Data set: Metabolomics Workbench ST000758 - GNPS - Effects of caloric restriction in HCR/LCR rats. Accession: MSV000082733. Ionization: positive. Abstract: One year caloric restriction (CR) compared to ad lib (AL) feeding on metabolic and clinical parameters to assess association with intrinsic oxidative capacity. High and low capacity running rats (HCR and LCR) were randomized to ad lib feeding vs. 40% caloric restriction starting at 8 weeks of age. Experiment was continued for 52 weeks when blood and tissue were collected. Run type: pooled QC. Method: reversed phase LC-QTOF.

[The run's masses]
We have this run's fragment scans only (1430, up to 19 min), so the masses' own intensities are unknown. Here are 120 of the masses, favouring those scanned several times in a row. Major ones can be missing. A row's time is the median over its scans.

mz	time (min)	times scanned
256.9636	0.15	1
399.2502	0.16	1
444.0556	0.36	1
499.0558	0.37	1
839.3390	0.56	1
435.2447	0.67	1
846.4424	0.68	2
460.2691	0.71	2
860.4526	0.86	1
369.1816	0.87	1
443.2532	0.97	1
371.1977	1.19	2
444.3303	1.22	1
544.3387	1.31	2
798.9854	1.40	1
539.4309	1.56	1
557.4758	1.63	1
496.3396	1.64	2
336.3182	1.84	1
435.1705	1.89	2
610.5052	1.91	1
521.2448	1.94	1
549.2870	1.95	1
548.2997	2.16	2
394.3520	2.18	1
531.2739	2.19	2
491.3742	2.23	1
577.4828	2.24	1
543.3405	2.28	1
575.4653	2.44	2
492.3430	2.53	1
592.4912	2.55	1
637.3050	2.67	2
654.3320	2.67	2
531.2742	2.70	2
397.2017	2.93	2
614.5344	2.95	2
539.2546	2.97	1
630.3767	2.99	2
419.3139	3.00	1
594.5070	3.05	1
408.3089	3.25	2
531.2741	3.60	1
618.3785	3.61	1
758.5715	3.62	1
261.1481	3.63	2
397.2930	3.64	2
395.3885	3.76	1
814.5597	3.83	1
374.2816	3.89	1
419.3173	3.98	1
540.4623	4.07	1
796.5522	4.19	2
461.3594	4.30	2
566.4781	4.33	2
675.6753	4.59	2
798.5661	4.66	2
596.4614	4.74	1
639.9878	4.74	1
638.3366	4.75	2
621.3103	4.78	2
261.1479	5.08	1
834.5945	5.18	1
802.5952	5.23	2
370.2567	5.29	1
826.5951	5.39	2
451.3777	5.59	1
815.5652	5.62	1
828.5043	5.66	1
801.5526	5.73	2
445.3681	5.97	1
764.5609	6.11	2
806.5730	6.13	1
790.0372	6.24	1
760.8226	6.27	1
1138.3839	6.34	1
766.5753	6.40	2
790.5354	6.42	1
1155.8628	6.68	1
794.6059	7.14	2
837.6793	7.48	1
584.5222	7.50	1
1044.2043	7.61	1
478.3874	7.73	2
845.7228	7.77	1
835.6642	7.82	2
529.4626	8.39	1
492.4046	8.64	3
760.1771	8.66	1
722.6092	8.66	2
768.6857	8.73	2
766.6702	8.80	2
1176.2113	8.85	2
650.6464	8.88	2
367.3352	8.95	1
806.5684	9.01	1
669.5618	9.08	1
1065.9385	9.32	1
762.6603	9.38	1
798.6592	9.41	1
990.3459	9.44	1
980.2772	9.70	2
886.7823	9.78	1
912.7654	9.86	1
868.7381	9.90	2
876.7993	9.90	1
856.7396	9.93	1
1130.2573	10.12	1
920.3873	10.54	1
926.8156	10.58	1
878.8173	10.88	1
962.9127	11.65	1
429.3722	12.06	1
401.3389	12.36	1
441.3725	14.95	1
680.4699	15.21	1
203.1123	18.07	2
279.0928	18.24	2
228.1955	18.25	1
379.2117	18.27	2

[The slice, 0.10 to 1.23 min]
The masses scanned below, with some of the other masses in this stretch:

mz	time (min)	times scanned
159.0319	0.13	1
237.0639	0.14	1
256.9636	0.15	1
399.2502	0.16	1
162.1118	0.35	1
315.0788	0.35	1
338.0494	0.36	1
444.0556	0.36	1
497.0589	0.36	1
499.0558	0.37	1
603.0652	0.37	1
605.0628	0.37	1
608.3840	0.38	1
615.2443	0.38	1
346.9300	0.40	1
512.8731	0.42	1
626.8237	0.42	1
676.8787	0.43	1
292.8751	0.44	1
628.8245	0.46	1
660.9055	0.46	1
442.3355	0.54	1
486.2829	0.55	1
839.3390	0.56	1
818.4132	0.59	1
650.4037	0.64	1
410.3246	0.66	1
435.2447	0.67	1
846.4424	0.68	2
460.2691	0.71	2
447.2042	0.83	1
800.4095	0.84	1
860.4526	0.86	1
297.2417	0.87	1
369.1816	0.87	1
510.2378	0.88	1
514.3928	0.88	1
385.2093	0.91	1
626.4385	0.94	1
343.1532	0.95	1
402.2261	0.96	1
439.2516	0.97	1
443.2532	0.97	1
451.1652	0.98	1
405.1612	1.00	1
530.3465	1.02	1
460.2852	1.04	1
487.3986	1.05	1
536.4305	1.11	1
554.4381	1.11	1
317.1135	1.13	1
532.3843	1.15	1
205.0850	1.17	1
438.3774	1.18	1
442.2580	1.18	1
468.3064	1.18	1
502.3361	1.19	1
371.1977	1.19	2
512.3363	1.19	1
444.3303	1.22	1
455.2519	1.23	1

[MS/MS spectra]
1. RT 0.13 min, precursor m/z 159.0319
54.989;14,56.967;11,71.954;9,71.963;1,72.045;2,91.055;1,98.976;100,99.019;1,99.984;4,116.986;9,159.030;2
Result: Likely inorganic or metal-containing ion.

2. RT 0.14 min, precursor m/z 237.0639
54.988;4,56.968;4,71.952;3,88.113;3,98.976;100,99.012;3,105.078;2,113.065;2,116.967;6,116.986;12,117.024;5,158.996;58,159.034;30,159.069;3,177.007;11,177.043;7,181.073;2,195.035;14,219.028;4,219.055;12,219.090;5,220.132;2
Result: Tentative formulas, best first: C6H13N4O4S+, score 0.36.

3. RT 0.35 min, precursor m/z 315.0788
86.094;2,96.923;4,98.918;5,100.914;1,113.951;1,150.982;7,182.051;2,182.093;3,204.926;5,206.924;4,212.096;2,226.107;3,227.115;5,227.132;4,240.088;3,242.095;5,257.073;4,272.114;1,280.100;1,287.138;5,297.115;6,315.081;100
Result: Ion formula probably C10H16N2NaO8+. This ion alone may not settle the call.

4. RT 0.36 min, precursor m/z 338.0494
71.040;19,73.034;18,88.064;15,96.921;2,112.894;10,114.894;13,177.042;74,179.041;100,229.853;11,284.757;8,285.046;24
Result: Tentative formulas, best first: C18H12NO4S+, score 0.08.

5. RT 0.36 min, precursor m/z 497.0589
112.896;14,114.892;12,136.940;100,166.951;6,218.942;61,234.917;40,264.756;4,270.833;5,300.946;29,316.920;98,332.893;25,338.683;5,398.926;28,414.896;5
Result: Likely inorganic or metal-containing ion.

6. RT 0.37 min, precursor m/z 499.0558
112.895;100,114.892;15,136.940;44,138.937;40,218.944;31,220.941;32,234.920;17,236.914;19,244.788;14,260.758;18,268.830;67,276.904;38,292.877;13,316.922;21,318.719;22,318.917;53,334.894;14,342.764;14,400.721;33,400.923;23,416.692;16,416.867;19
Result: Likely inorganic or metal-containing ion.

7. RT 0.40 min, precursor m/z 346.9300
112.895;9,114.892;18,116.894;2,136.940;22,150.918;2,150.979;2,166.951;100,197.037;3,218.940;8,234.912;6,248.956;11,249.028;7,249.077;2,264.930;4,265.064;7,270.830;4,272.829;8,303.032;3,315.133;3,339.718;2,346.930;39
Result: Likely inorganic or metal-containing ion.

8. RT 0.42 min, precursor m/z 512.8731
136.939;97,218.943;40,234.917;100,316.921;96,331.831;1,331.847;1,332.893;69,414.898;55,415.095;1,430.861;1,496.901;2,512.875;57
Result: Likely inorganic or metal-containing ion.

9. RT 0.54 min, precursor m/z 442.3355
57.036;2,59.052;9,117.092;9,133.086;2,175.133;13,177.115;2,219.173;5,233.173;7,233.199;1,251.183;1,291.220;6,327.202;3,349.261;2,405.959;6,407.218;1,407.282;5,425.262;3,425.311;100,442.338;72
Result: Likely PPG (7), CC(O)COC(C)COC(C)COC(C)COC(C)COC(C)COC(C)CO or a close isomer (C21H44O8, [M+NH4]+). Likely class: Organooxygen compounds.
Annotated peaks:
m/z 117.092 C6H13O2+
m/z 175.133 C9H19O3+
m/z 219.173 C15H23O+
m/z 425.311 C21H45O8+ (loss of NH3)
m/z 442.338 C21H48NO8+ (precursor)
Possible structures for C21H44O8 [M+NH4]+ (probability):
PPG (7), CC(O)COC(C)COC(C)COC(C)COC(C)COC(C)COC(C)CO, p=0.41
CC(O)COCC(C)OCC(C)OCC(C)OCC(C)OCC(C)OCC(C)O, p=0.07
OCCCOCCCOCCCOCCCOCCCOCCCOCCCO, p=0.06
something else, p=0.46

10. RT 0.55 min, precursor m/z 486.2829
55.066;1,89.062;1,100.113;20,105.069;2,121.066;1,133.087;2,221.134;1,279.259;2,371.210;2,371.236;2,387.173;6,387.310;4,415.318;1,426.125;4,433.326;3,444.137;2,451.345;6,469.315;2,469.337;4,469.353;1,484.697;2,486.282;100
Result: Fragments with one fitting formula: 133.087 C6H13O3+, 121.066 C8H9O+, 100.113 C6H14N+.

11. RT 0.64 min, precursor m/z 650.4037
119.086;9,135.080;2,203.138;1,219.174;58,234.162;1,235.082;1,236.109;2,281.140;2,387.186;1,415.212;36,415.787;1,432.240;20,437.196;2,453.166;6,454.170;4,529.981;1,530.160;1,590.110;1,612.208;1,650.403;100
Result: Fragments with one fitting formula: 119.086 C9H11+. Tentative formulas, best first: C39H56NO7+, score 0.15.

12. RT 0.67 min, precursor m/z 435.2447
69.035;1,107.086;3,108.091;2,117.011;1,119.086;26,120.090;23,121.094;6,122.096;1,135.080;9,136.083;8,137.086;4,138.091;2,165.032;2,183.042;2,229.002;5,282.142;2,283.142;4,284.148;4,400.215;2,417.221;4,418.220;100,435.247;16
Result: Losses from the precursor: NH3 to 418.220. Fragments with one fitting formula: 119.086 C9H11+. Tentative formulas, best first: C18H35N4O8+, score 0.42; C21H36N2NaO6+, score 0.16.

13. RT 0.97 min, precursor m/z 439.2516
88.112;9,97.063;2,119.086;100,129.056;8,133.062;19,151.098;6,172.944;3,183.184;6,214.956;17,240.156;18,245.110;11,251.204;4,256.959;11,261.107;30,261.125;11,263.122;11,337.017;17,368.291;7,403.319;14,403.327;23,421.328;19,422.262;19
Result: Fragments with one fitting formula: 119.086 C9H11+, 88.112 C5H14N+.

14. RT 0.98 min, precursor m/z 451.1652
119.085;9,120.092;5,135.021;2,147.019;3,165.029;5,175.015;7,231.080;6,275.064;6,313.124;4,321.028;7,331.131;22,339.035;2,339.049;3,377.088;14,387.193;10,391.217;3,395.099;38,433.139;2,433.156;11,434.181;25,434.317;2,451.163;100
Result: Losses from the precursor: H2O to 433.156. Fragments with one fitting formula: 119.085 C9H11+.

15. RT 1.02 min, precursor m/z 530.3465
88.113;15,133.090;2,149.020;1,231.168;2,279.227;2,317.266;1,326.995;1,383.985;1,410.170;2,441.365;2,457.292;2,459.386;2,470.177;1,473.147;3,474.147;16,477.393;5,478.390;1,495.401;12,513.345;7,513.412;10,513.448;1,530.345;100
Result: Fragments with one fitting formula: 88.113 C5H14N+.

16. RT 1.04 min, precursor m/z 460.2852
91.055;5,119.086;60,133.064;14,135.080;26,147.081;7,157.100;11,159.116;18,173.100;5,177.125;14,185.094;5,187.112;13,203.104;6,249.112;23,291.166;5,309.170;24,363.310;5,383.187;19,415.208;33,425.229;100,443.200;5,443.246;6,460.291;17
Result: Fragments with one fitting formula: 119.086 C9H11+, 91.055 C7H7+.

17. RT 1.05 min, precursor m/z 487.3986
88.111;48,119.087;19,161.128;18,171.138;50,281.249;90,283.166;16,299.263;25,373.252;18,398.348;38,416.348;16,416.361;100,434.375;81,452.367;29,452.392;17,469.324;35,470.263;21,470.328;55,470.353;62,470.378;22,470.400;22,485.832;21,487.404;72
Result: Fragments with one fitting formula: 88.111 C5H14N+.

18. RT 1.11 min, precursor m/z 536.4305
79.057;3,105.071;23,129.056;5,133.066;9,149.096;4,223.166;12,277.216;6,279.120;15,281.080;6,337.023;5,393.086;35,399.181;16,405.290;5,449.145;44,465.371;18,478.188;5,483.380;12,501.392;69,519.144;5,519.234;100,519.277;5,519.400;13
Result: Ion formula probably C32H58NO5+. A better scan would help confirm this.

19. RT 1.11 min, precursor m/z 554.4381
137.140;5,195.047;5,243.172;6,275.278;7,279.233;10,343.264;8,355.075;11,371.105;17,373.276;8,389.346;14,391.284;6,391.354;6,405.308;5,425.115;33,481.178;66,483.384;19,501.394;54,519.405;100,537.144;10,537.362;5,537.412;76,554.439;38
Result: Likely formula C32H56O6 ([M+NH4]+, ion C32H60NO6+).
Annotated peaks:
m/z 279.233 C18H31O2+
m/z 483.384 C32H51O3+
m/z 501.394 C32H53O4+ (loss of 2 H2O + NH3)
m/z 519.405 C32H55O5+ (loss of H2O + NH3)
m/z 537.412 C32H57O6+ (loss of NH3)
m/z 554.439 C32H60NO6+ (precursor)
Possible structures for C32H56O6 [M+NH4]+ (probability):
CCOC(=O)CCC1(C)C(C(C)(O)CO)CCC2(C)C1CCC1C(C3(C)CCC(C(C)(C)O)O3)CCC12C, p=0.11
C=CC=CC(C)C(O)C(C)C1CCC(C)CC(C)C(O)C(C)C=CC(O)CC(O)C(C)CCCCC(=O)O1, p=0.04
something else, p=0.85

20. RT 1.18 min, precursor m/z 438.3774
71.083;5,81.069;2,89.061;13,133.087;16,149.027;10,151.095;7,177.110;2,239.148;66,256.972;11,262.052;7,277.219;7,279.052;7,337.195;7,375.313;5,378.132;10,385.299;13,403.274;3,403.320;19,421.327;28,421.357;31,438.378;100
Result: Ion formula C23H52NO6+; adduct and structure open. A better scan would help confirm this.

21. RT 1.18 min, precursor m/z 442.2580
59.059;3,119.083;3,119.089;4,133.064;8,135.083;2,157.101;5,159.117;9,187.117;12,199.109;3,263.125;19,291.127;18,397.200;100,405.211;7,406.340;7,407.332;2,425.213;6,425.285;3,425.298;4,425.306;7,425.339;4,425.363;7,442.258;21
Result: Losses from the precursor: C2H7N to 397.200. Fragments with one fitting formula: 159.117 C12H15+, 157.101 C12H13+.

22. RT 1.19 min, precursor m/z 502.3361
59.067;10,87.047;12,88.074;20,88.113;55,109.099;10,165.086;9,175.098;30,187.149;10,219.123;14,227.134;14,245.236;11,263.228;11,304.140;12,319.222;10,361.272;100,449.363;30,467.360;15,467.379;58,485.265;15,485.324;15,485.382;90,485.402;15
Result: Ion formula probably C26H48NO8+. This spectrum alone may not be enough to confirm it.

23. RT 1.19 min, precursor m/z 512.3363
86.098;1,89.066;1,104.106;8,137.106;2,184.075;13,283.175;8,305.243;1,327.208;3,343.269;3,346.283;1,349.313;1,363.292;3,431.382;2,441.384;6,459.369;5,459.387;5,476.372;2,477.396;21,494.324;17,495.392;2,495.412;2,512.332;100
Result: Ion formula C24H51NO8P+; adduct and structure open. A better scan would help confirm this.

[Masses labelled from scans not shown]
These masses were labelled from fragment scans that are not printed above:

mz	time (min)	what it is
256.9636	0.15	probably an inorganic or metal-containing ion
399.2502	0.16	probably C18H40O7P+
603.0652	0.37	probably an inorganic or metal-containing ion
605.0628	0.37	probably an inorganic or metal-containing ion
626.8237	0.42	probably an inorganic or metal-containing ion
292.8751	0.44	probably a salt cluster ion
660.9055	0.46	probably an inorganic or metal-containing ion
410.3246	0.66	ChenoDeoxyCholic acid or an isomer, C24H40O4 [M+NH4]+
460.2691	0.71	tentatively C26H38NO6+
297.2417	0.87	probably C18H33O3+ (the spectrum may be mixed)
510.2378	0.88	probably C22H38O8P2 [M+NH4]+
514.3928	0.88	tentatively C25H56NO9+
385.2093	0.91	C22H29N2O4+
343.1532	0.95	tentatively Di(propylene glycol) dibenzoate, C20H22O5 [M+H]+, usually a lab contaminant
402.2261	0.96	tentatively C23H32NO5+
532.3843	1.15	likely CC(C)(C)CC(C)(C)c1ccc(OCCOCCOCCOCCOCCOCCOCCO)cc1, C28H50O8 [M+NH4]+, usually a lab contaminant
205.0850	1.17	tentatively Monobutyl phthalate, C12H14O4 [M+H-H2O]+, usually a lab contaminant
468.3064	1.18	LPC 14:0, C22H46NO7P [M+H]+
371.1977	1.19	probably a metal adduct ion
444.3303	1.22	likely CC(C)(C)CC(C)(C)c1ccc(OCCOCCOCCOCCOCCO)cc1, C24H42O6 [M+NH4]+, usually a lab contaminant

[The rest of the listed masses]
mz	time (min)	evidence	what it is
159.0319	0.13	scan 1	probably an inorganic or metal-containing ion
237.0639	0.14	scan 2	unknown
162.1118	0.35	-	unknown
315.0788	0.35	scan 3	tentatively C10H16N2NaO8+
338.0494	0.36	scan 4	unknown
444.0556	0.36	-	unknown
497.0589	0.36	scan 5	probably an inorganic or metal-containing ion
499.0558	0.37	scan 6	probably an inorganic or metal-containing ion
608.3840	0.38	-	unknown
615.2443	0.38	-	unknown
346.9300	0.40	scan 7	probably an inorganic or metal-containing ion
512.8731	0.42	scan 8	probably an inorganic or metal-containing ion
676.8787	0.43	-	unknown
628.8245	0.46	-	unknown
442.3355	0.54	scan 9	likely PPG (7) or an isomer, C21H44O8 [M+NH4]+, usually a lab contaminant
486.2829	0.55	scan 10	unknown
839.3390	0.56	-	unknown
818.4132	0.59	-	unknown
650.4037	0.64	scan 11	unknown
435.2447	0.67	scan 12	unknown
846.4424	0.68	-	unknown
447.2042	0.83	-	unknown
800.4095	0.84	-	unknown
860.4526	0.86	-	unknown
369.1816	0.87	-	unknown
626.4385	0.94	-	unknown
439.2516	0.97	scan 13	unknown
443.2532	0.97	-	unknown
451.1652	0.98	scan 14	unknown
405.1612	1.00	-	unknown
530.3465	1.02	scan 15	unknown
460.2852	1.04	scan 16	unknown
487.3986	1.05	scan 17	unknown
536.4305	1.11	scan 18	tentatively C32H58NO5+
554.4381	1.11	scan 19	probably C32H56O6 [M+NH4]+
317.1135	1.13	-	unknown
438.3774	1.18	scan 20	probably C23H52NO6+
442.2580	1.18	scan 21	unknown
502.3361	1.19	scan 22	tentatively C26H48NO8+
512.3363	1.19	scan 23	probably C24H51NO8P+
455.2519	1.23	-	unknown